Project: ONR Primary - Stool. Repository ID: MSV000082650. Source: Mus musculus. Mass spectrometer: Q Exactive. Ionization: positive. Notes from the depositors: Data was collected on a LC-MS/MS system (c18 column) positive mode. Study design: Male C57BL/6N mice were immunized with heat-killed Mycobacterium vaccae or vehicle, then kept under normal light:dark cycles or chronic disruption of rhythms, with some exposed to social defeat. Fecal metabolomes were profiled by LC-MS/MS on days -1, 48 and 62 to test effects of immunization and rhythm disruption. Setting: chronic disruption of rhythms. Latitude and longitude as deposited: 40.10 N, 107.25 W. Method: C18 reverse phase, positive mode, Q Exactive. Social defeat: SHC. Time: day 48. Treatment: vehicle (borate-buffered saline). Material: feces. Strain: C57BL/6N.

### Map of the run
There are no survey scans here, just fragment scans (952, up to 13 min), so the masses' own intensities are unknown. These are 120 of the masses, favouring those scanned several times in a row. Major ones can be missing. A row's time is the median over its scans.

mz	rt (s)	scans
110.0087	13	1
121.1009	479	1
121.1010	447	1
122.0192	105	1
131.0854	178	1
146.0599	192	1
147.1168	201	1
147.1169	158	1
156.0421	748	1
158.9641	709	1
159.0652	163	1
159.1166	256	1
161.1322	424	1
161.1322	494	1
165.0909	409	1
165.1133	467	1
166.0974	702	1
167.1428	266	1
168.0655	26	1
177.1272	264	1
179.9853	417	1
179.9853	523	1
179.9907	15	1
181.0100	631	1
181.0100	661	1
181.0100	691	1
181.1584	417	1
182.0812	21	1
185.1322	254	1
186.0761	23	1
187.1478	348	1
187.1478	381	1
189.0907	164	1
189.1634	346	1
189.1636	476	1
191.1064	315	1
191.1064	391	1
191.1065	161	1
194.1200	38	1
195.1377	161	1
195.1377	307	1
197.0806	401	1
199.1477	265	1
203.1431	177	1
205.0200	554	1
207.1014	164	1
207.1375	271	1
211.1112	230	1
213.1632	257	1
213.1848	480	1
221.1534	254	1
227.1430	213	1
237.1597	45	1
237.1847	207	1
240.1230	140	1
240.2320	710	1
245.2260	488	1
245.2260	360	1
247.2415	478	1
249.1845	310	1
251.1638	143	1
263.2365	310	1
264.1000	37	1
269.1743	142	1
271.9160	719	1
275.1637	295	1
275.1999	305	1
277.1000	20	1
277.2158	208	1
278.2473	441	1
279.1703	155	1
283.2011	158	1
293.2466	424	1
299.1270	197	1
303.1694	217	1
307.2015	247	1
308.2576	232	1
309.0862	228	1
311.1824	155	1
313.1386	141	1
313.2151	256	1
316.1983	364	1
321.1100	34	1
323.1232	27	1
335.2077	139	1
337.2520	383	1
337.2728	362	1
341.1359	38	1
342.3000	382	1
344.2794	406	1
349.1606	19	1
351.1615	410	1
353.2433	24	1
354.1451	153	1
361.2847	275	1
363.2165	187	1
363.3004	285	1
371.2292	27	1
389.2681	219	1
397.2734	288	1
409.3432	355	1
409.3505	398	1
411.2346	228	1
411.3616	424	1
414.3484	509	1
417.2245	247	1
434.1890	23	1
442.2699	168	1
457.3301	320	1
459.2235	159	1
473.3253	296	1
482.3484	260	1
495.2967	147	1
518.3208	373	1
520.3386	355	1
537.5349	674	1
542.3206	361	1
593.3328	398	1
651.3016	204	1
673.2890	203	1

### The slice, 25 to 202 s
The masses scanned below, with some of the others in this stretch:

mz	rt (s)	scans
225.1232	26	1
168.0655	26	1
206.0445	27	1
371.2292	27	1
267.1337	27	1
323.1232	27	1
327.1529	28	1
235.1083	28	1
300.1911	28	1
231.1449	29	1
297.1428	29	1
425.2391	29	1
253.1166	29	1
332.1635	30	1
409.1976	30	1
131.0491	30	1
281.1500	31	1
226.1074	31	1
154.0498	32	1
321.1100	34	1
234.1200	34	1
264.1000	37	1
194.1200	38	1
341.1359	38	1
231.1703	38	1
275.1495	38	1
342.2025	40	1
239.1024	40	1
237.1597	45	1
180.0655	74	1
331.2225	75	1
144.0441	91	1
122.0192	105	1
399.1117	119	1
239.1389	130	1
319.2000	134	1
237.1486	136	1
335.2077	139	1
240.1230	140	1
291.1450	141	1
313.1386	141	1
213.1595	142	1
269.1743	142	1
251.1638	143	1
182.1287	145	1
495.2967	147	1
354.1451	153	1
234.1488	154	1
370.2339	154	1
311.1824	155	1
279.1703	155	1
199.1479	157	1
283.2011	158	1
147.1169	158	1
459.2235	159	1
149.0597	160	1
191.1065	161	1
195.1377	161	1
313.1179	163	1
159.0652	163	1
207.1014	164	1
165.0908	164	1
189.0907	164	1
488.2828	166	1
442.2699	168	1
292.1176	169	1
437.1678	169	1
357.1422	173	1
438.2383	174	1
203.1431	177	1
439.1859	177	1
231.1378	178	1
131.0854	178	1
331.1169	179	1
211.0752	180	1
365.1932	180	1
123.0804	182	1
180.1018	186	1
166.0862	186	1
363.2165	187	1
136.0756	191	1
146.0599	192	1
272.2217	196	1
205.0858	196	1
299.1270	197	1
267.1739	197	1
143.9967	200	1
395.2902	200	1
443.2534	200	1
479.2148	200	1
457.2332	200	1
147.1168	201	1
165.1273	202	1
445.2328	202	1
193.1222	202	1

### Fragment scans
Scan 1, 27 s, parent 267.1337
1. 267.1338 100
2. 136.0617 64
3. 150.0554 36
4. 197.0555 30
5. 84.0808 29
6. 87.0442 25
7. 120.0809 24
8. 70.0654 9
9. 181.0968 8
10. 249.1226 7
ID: Tentative composition C13H19N2O4+. A better scan would help confirm this. Confidence 0.82.
Peak assignments: m/z 70.0654 C4H8N+ loss of C9H11NO4; m/z 84.0808 C5H10N+ loss of C8H9NO4; m/z 87.0442 C4H7O2+ loss of C9H12N2O2; m/z 120.0809 C8H10N+ loss of C5H9NO4; m/z 150.0554 C8H8NO2+ loss of C5H11NO2; m/z 181.0968 C9H13N2O2+ loss of C4H6O2; m/z 197.0555 C8H9N2O4+ loss of C5H10; m/z 249.1226 C13H17N2O3+ loss of H2O; m/z 267.1338 C13H19N2O4+ (precursor)

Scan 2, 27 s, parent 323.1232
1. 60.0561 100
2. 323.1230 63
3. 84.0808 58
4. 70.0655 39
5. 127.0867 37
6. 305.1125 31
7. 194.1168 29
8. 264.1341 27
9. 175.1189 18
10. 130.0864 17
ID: Tentative composition C15H19N2O6+. A better scan would help confirm this. Confidence 0.75.
Peak assignments: m/z 70.0655 C4H8N+; m/z 84.0808 C5H10N+; m/z 127.0867 C6H11N2O+ loss of C9H8O5; m/z 130.0864 C6H12NO2+ loss of C9H7NO4; m/z 194.1168 C11H16NO2+ loss of C4H3NO4; m/z 305.1125 C15H17N2O5+ loss of H2O; m/z 323.1230 C15H19N2O6+ (precursor)

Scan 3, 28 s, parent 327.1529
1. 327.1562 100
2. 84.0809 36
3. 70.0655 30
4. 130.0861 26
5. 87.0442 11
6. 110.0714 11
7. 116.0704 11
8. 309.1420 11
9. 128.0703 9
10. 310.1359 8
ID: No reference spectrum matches. Candidate ion formulas, none certain: C13H24N2NaO6+ 0.16. Precursor loses H2O to 309.1420. By mass alone: 130.0861 C6H12NO2+, 128.0703 C6H10NO2+, 116.0704 C5H10NO2+, 110.0714 C5H8N3+, 87.0442 C4H7O2+, 84.0809 C5H10N+, 70.0655 C4H8N+. Often a marker: 110.0714 (histidine immonium), 84.0809 (lysine or pipecolate immonium), 70.0655 (proline immonium); isomers are possible.

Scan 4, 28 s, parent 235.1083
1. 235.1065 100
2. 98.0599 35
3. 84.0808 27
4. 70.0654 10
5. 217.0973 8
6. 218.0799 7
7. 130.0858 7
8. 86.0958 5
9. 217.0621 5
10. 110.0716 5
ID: Tentative composition C12H15N2O3+. A better scan would help confirm this. Confidence 0.74.
Peak assignments: m/z 70.0654 C4H8N+ loss of C8H7NO3; m/z 84.0808 C5H10N+ loss of C7H5NO3; m/z 98.0599 C5H8NO+ loss of C7H7NO2; m/z 130.0858 C6H12NO2+ loss of C6H3NO; m/z 217.0973 C12H13N2O2+ loss of H2O; m/z 235.1065 C12H15N2O3+ (precursor)

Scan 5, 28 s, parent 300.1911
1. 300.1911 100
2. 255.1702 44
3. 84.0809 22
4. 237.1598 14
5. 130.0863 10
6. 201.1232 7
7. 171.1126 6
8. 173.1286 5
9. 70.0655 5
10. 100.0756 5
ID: Tentative composition C14H26N3O4+. A better scan would help confirm this. Confidence 0.72.
Peak assignments: m/z 70.0655 C4H8N+; m/z 84.0809 C5H10N+; m/z 100.0756 C5H10NO+; m/z 130.0863 C6H12NO2+ loss of C8H14N2O2; m/z 171.1126 C8H15N2O2+ loss of C6H11NO2; m/z 173.1286 C8H17N2O2+ loss of C6H9NO2; m/z 201.1232 C9H17N2O3+ loss of C5H9NO; m/z 237.1598 C13H21N2O2+ loss of CH5NO2; m/z 255.1702 C13H23N2O3+ loss of CH3NO; m/z 300.1911 C14H26N3O4+ (precursor)

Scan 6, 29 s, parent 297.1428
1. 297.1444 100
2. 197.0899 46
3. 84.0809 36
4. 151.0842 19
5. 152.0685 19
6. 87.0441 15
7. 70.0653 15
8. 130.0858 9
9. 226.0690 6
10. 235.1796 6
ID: Tentative composition C14H21N2O5+. A better scan would help confirm this. Confidence 0.71.
Peak assignments: m/z 70.0653 C4H8N+; m/z 84.0809 C5H10N+; m/z 87.0441 C4H7O2+; m/z 130.0858 C6H12NO2+ loss of C8H9NO3; m/z 297.1444 C14H21N2O5+ (precursor)

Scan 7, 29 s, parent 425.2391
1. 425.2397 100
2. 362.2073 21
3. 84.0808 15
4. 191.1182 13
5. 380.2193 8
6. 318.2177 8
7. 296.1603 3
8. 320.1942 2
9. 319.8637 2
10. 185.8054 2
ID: Ion C20H33N4O6+, likely [M+H]+ of C20H32N4O6; structure open. Confidence 0.71. Class: Carboxylic acids and derivatives.
Peak assignments: m/z 84.0808 C5H10N+; m/z 191.1182 C11H15N2O+; m/z 296.1603 C14H22N3O4+ loss of C6H11NO2; m/z 318.2177 C18H28N3O2+ loss of C2H5NO4; m/z 362.2073 C19H28N3O4+ loss of CH5NO2; m/z 380.2193 C19H30N3O5+ loss of CH3NO; m/z 425.2397 C20H33N4O6+ (precursor)

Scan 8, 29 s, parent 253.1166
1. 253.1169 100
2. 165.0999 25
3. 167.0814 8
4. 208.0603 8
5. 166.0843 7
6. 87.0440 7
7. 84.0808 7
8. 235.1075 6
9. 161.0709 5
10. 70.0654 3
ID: Tentative composition C10H18N2NaO4+. A better scan would help confirm this. Confidence 0.55.
Peak assignments: m/z 70.0654 C4H8N+ loss of C6H10NNaO4; m/z 84.0808 C5H10N+ loss of C5H8NNaO4; m/z 87.0440 C4H7O2+ loss of C6H11N2NaO2; m/z 161.0709 C9H9N2O+; m/z 165.0999 C7H14N2NaO+ loss of C3H4O3; m/z 166.0843 C7H13NNaO2+ loss of C3H5NO2; m/z 167.0814 C8H11N2O2+; m/z 253.1169 C10H18N2NaO4+ (precursor)
Structure candidates for C10H18N2O4 [M+Na]+, most likely first: N,N'-Diacetyl-lysine, CC(=O)NCCCCC(NC(C)=O)C(=O)O (24%); not listed (76%)

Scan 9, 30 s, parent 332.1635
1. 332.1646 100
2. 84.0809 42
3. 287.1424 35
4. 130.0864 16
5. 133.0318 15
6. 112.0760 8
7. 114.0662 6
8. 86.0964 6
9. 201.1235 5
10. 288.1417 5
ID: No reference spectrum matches. Candidate ion formulas, none certain: C22H22NO2+ 0.48; C14H26N3O4S+ 0.31. Precursor loses CH3NO to 287.1424. By mass alone: 130.0864 C6H12NO2+, 114.0662 C4H8N3O+, 112.0760 C6H10NO+, 86.0964 C5H12N+, 84.0809 C5H10N+. Often a marker: 84.0809 (lysine or pipecolate immonium); isomers are possible.

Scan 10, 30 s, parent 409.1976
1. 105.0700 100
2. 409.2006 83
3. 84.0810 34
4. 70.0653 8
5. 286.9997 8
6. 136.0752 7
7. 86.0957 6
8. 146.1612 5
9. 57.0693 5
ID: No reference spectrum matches. No formula scored well. By mass alone: 105.0700 C8H9+, 84.0810 C5H10N+, 70.0653 C4H8N+. Often a marker: 84.0810 (lysine or pipecolate immonium); isomers are possible.

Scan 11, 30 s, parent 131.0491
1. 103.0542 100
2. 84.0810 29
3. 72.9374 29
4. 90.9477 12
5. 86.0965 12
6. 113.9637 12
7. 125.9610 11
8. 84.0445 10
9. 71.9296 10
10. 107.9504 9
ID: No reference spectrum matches. No formula scored well. Precursor loses CO to 103.0542. By mass alone: 103.0542 C8H7+, 84.0810 C5H10N+. Often a marker: 84.0810 (lysine or pipecolate immonium); isomers are possible.

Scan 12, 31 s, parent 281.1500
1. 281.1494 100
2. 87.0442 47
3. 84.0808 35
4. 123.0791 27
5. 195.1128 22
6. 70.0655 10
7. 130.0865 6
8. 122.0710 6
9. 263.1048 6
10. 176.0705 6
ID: Tentative composition C14H21N2O4+. A better scan would help confirm this. Confidence 0.87.
Peak assignments: m/z 70.0655 C4H8N+; m/z 84.0808 C5H10N+ loss of C9H11NO4; m/z 87.0442 C4H7O2+ loss of C10H14N2O2; m/z 130.0865 C6H12NO2+ loss of C8H9NO2; m/z 176.0705 C10H10NO2+ loss of C4H11NO2; m/z 195.1128 C10H15N2O2+ loss of C4H6O2; m/z 281.1494 C14H21N2O4+ (precursor)

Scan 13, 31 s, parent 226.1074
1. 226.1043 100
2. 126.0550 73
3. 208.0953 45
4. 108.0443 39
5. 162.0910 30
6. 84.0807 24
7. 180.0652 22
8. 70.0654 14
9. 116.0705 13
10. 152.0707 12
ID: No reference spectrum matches. No formula scored well. Precursor loses C2H6O to 180.0652, CH2O2 + H2O to 162.0910. By mass alone: 152.0707 C8H10NO2+, 126.0550 C6H8NO2+, 116.0705 C5H10NO2+, 108.0443 C6H6NO+, 84.0807 C5H10N+, 70.0654 C4H8N+. Often a marker: 84.0807 (lysine or pipecolate immonium), 70.0654 (proline immonium); isomers are possible.

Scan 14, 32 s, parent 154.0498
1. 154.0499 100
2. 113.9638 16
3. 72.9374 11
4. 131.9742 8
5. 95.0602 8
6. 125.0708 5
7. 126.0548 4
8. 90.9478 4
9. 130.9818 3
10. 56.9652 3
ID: Likely inorganic or metal-containing ion. A better scan would help confirm this. Confidence 0.78.

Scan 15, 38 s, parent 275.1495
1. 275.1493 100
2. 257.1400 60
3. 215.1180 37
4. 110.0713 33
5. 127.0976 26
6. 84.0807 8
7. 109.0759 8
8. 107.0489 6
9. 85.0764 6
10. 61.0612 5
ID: Ion formula C14H19N4O2+; adduct and structure open. Confidence 0.97.
Peak assignments: m/z 84.0807 C5H10N+ loss of C9H9N3O2; m/z 85.0764 C4H9N2+ loss of C10H10N2O2; m/z 107.0489 C7H7O+ loss of C7H12N4O; m/z 109.0759 C6H9N2+ loss of C8H10N2O2; m/z 110.0713 C5H8N3+ loss of C9H11NO2; m/z 127.0976 C5H11N4+ loss of C9H8O2; m/z 215.1180 C13H15N2O+ loss of CH4N2O; m/z 257.1400 C14H17N4O+ loss of H2O; m/z 275.1493 C14H19N4O2+ (precursor)

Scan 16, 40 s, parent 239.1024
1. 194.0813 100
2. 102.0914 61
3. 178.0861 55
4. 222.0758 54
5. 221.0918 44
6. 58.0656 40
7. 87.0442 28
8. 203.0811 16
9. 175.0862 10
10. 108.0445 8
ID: Ion formula C11H15N2O4+; adduct and structure open. Confidence 0.99.
Peak assignments: m/z 58.0656 C3H8N+ loss of C8H7NO4; m/z 87.0442 C4H7O2+ loss of C7H8N2O2; m/z 102.0914 C5H12NO+ loss of C6H3NO3; m/z 108.0445 C6H6NO+ loss of C5H9NO3; m/z 175.0862 C10H11N2O+ loss of CH2O2 + H2O; m/z 178.0861 C10H12NO2+ loss of CH3NO2; m/z 194.0813 C10H12NO3+ loss of CH3NO; m/z 203.0811 C11H11N2O2+ loss of 2 H2O; m/z 221.0918 C11H13N2O3+ loss of H2O; m/z 222.0758 C11H12NO4+ loss of NH3
Structure candidates for C11H14N2O4 [M+H]+, most likely first: Nc1ccc(O)c(C(=O)NCCCC(=O)O)c1 (in silico) (15%); not listed (85%)

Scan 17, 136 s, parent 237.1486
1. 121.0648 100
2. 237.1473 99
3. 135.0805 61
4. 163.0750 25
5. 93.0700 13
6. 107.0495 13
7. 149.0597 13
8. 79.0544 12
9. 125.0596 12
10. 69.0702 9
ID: Ion formula C14H21O3+; adduct and structure open. Confidence 1.00.
Peak assignments: m/z 69.0702 C5H9+ loss of C9H12O3; m/z 79.0544 C6H7+ loss of C8H14O3; m/z 93.0700 C7H9+ loss of C7H12O3; m/z 107.0495 C7H7O+ loss of C7H14O2; m/z 121.0648 C8H9O+ loss of C6H12O2; m/z 125.0596 C7H9O2+ loss of C7H12O; m/z 135.0805 C9H11O+ loss of C5H10O2; m/z 149.0597 C9H9O2+ loss of C5H12O; m/z 163.0750 C10H11O2+ loss of C4H10O; m/z 237.1473 C14H21O3+ (precursor)

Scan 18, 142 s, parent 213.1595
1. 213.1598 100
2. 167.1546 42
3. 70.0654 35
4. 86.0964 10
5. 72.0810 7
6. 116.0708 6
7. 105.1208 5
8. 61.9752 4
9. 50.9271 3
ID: Ion formula C11H21N2O2+; adduct and structure open. Confidence 1.00. Class: Carboxylic acids and derivatives.
Peak assignments: m/z 70.0654 C4H8N+ loss of C7H13NO2; m/z 72.0810 C4H10N+ loss of C7H11NO2; m/z 86.0964 C5H12N+ loss of C6H9NO2; m/z 116.0708 C5H10NO2+ loss of C6H11N; m/z 167.1546 C10H19N2+ loss of CH2O2; m/z 213.1598 C11H21N2O2+ (precursor)

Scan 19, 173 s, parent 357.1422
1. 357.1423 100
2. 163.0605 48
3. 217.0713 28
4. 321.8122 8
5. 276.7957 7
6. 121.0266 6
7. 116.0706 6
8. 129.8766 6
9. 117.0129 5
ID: Ion formula C17H22N2NaO5+; adduct and structure open. Another ion of the same compound would help confirm this. Confidence 0.91.
Peak assignments: m/z 116.0706 C5H10NO2+; m/z 121.0266 C5H6NaO2+; m/z 163.0605 C6H11O5+ loss of C11H11N2Na; m/z 217.0713 C10H12NNaO3+•; m/z 357.1423 C17H22N2NaO5+ (precursor)

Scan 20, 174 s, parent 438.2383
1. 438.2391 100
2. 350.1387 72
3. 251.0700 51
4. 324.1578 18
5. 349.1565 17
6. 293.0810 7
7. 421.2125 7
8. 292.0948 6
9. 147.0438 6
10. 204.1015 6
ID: Ion C25H32N3O4+, likely [M+H]+ of C25H31N3O4; structure open. Confidence 0.91.
Peak assignments: m/z 147.0438 C9H7O2+; m/z 204.1015 C12H14NO2+; m/z 251.0700 C16H11O3+ loss of C9H21N3O; m/z 293.0810 C18H13O4+ loss of C7H19N3; m/z 350.1387 C21H20NO4+ loss of C4H12N2; m/z 421.2125 C25H29N2O4+ loss of NH3; m/z 438.2391 C25H32N3O4+ (precursor)

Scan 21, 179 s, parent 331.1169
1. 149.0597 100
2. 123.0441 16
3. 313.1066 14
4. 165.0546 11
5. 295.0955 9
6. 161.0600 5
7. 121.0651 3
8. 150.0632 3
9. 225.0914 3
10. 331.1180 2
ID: Ion C18H19O6+, likely [M+H]+ of C18H18O6; structure open. Confidence 0.99. Class: Furanoid lignans.
Peak assignments: m/z 123.0441 C7H7O2+; m/z 149.0597 C9H9O2+ loss of C9H10O4; m/z 161.0600 C10H9O2+ loss of C8H10O4; m/z 165.0546 C9H9O3+ loss of C9H10O3; m/z 295.0955 C18H15O4+ loss of 2 H2O; m/z 313.1066 C18H17O5+ loss of H2O; m/z 331.1180 C18H19O6+ (precursor)
Structure candidates for C18H18O6 [M+H]+, most likely first: 3,4-bis[(3,4-dihydroxyphenyl)methyl]oxolan-2-one, O=C1OCC(Cc2ccc(O)c(O)c2)C1Cc1ccc(O)c(O)c1 (13%); O=C1OCC(Cc2cc(O)cc(O)c2)C1Cc1cc(O)cc(O)c1 (in silico) (6%); not listed (81%)

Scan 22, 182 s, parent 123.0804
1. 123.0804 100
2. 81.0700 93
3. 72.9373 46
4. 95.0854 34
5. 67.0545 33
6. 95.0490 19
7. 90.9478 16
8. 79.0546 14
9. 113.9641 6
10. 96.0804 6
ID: Ion formula C8H11O+; adduct and structure open. Confidence 1.00.
Peak assignments: m/z 67.0545 C5H7+ loss of C3H4O; m/z 79.0546 C6H7+ loss of C2H4O; m/z 81.0700 C6H9+ loss of C2H2O; m/z 95.0490 C6H7O+ loss of C2H4; m/z 95.0854 C7H11+ loss of CO; m/z 123.0804 C8H11O+ (precursor)

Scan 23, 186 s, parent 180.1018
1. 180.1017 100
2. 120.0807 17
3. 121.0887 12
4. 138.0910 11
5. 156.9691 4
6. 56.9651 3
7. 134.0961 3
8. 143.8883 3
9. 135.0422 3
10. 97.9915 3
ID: Ion formula C10H14NO2+; adduct and structure open. Confidence 1.00.
Peak assignments: m/z 120.0807 C8H10N+ loss of C2H4O2; m/z 121.0887 C8H11N+•; m/z 134.0961 C9H12N+ loss of CH2O2; m/z 138.0910 C8H12NO+ loss of C2H2O; m/z 180.1017 C10H14NO2+ (precursor)

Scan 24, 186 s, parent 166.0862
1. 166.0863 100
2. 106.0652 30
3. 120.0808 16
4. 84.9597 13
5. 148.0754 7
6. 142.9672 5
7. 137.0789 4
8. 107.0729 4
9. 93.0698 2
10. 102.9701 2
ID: Ion C9H12NO2+, likely [M+H]+ of C9H11NO2; structure open. Confidence 0.92.
Peak assignments: m/z 93.0698 C7H9+ loss of C2H3NO2; m/z 106.0652 C7H8N+ loss of C2H4O2; m/z 107.0729 C7H9N+•; m/z 120.0808 C8H10N+ loss of CH2O2; m/z 148.0754 C9H10NO+ loss of H2O; m/z 166.0863 C9H12NO2+ (precursor)
Structure candidates for C9H11NO2 [M+H]+, most likely first: 3-(4-Aminophenyl)propionic acid, Nc1ccc(CCC(=O)O)cc1 (42%); 3-(3-aminophenyl)propanoic acid, Nc1cccc(CCC(=O)O)c1 (3%); not listed (55%)

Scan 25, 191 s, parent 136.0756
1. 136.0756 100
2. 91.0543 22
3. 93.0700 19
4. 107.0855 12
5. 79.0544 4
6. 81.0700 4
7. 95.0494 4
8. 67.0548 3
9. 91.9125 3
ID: Ion formula C8H10NO+; adduct and structure open. Confidence 1.00.
Peak assignments: m/z 67.0548 C5H7+ loss of C3H3NO; m/z 79.0544 C6H7+ loss of C2H3NO; m/z 81.0700 C6H9+ loss of C2HNO; m/z 91.0543 C7H7+ loss of CH3NO; m/z 93.0700 C7H9+ loss of HNCO; m/z 95.0494 C6H7O+ loss of C2H3N; m/z 136.0756 C8H10NO+ (precursor)

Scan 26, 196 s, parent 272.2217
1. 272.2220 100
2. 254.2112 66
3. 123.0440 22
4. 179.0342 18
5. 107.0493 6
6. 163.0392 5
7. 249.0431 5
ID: Tentatively COC(=O)CCCCCCCC1CCC(O)C(C)N1 (C15H29NO3, [M+H]+). Confidence 0.67.
Peak assignments: m/z 107.0493 C7H7O+; m/z 123.0440 C7H7O2+; m/z 254.2112 C15H28NO2+ loss of H2O; m/z 272.2220 C15H30NO3+ (precursor)
Structure candidates for C15H29NO3 [M+H]+, most likely first: COC(=O)CCCCCCCC1CCC(O)C(C)N1 (67%); COC1CCC(CCC2NC(C)CCC2O)CC1O (3%); not listed (30%)

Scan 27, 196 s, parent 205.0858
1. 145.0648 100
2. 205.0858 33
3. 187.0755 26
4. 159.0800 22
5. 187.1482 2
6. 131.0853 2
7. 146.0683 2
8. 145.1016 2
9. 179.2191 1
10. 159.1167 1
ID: Ion formula C12H13O3+; adduct and structure open. Confidence 1.00.
Peak assignments: m/z 145.0648 C10H9O+ loss of C2H4O2; m/z 159.0800 C11H11O+ loss of CH2O2; m/z 187.0755 C12H11O2+ loss of H2O; m/z 205.0858 C12H13O3+ (precursor)

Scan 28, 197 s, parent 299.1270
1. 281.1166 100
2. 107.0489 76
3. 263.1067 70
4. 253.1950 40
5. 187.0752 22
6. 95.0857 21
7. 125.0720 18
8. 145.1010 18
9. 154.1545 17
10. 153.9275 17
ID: Ion C18H19O4+, likely [M+H]+ of C18H18O4; structure open. Confidence 0.78.
Peak assignments: m/z 95.0857 C7H11+; m/z 107.0489 C7H7O+ loss of C11H12O3; m/z 145.1010 C11H13+ loss of C7H6O4; m/z 187.0752 C12H11O2+ loss of C6H8O2; m/z 263.1067 C18H15O2+ loss of 2 H2O; m/z 281.1166 C18H17O3+ loss of H2O
Structure candidates for C18H18O4 [M+H]+, most likely first: Enterolactone, O=C1OCC(Cc2cccc(O)c2)C1Cc1cccc(O)c1 (33%); 5',5''-Didemethoxypinoresinol, Oc1ccc(C2OCC3C(c4ccc(O)cc4)OCC23)cc1 (4%); not listed (63%)

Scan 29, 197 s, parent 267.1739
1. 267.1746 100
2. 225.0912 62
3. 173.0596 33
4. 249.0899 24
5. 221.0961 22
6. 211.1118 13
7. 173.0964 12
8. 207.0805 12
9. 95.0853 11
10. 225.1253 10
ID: Reads as calcium adduct ion (CaC13H27N2O+). Confidence 0.55.

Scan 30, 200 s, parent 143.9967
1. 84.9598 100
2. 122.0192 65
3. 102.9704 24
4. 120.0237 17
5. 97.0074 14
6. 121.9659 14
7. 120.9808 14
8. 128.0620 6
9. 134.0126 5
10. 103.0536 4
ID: Likely inorganic or metal-containing ion. A better scan would help confirm this. Confidence 0.78.

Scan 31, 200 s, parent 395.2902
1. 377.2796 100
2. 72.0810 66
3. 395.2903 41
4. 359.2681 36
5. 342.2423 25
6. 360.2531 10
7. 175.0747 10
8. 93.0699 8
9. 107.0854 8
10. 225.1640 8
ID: Ion C22H39N2O4+, likely [M+H]+ of C22H38N2O4; structure open. Confidence 0.90.
Peak assignments: m/z 72.0810 C4H10N+; m/z 93.0699 C7H9+; m/z 107.0854 C8H11+; m/z 175.0747 C11H11O2+; m/z 342.2423 C22H32NO2+ loss of 2 H2O + NH3; m/z 359.2681 C22H35N2O2+ loss of 2 H2O; m/z 360.2531 C22H34NO3+ loss of H2O + NH3; m/z 377.2796 C22H37N2O3+ loss of H2O; m/z 395.2903 C22H39N2O4+ (precursor)

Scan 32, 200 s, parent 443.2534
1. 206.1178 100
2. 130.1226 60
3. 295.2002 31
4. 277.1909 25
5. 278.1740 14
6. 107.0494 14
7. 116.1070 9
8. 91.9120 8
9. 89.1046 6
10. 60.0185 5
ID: Ion C25H35N2O5+, likely [M+H]+ of C25H34N2O5; structure open. Confidence 0.80.
Peak assignments: m/z 107.0494 C7H7O+; m/z 116.1070 C6H14NO+; m/z 130.1226 C7H16NO+; m/z 206.1178 C12H16NO2+; m/z 277.1909 C16H25N2O2+ loss of C9H10O3; m/z 278.1740 C16H24NO3+ loss of C9H11NO2
Structure candidates for C25H34N2O5 [M+H]+, most likely first: O=C(CCc1ccc(O)cc1)NCCCN(CCCCO)C(=O)CCc1ccc(O)cc1 (in silico) (18%); not listed (82%)

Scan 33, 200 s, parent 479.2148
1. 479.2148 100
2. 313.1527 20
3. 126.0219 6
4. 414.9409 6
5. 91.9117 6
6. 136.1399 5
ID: Tentative composition C25H32N2NaO6+. Confidence 0.66.
Peak assignments: m/z 313.1527 C16H22N2NaO3+ loss of C9H10O3; m/z 479.2148 C25H32N2NaO6+ (precursor)

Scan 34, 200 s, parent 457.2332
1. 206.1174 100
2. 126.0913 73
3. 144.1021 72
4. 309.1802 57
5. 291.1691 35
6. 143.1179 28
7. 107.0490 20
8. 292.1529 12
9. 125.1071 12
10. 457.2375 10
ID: Tentative composition C25H33N2O6+. Confidence 0.50.
Peak assignments: m/z 107.0490 C7H7O+; m/z 125.1071 C7H13N2+; m/z 126.0913 C7H12NO+; m/z 143.1179 C7H15N2O+; m/z 144.1021 C7H14NO2+; m/z 206.1174 C12H16NO2+; m/z 309.1802 C16H25N2O4+ loss of C9H8O2; m/z 457.2375 C25H33N2O6+ (precursor)
Structure candidates for C25H32N2O6 [M+H]+, most likely first: O=C(O)CCCN(CCCNC(=O)CCc1ccc(O)cc1)C(=O)CCc1ccc(O)cc1 (in silico) (12%); not listed (88%)

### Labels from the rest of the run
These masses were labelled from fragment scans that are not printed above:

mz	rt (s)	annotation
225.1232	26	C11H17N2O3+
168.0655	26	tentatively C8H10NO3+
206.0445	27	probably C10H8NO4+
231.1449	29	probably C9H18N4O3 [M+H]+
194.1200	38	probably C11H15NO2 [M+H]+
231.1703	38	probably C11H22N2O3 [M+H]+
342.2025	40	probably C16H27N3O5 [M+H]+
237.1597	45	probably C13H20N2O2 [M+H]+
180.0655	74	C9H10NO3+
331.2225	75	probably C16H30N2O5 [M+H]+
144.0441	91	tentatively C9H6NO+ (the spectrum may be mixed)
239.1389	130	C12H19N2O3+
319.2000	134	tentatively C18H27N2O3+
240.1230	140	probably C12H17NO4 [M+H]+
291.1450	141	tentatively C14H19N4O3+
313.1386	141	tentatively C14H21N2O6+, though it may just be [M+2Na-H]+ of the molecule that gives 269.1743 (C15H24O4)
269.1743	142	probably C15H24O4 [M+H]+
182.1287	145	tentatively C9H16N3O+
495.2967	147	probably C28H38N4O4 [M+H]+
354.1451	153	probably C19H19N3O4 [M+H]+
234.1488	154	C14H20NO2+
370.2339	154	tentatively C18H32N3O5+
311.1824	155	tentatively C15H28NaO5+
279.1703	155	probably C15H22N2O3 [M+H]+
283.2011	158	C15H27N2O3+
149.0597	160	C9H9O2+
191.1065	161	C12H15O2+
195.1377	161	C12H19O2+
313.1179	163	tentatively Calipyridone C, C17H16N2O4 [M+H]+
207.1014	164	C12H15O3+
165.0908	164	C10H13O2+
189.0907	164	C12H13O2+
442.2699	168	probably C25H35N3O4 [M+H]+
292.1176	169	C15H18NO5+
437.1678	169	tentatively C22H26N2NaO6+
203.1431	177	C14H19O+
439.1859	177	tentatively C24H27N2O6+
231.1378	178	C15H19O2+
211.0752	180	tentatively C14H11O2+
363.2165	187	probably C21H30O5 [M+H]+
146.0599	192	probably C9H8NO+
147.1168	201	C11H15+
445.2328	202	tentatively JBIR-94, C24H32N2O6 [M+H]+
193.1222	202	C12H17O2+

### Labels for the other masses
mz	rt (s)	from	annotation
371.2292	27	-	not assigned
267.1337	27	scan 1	tentatively C13H19N2O4+
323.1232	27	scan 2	tentatively C15H19N2O6+
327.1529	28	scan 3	not assigned
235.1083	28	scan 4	tentatively C12H15N2O3+
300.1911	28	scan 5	tentatively C14H26N3O4+
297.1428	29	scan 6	tentatively C14H21N2O5+
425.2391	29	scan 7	probably C20H32N4O6 [M+H]+
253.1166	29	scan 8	tentatively C10H18N2NaO4+
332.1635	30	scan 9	not assigned
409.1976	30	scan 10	not assigned
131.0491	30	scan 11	not assigned
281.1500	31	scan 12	tentatively C14H21N2O4+
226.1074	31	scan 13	not assigned
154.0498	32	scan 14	probably an inorganic or metal-containing ion
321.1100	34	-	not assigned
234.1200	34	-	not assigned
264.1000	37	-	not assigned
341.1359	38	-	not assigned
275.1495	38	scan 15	C14H19N4O2+
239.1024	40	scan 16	C11H15N2O4+
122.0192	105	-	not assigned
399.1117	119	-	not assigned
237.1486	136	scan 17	C14H21O3+
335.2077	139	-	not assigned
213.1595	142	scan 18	C11H21N2O2+
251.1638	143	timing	probably [M+H-H2O]+ of the molecule that gives 269.1743 (C15H24O4)
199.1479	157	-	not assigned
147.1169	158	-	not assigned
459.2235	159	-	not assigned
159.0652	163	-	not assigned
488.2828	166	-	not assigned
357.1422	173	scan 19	probably C17H22N2NaO5+
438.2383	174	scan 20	probably C25H31N3O4 [M+H]+
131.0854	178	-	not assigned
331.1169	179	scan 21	probably C18H18O6 [M+H]+
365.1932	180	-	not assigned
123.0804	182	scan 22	C8H11O+
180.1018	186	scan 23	C10H14NO2+
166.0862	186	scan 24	probably C9H11NO2 [M+H]+
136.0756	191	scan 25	C8H10NO+
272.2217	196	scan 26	tentatively COC(=O)CCCCCCCC1CCC(O)C(C)N1, C15H29NO3 [M+H]+
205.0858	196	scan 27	C12H13O3+
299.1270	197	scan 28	probably C18H18O4 [M+H]+
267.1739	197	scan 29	probably a calcium adduct ion
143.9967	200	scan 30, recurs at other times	probably an inorganic or metal-containing ion (perhaps background, or a peak's tail)
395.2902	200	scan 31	probably C22H38N2O4 [M+H]+
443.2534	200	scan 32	probably C25H34N2O5 [M+H]+
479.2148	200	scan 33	tentatively C25H32N2NaO6+
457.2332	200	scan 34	tentatively C25H33N2O6+
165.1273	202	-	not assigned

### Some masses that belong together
- At 142 s, 2 masses probably come from one molecule, C15H24O4: 269.1743 [M+H]+ and 251.1638 [M+H-H2O]+.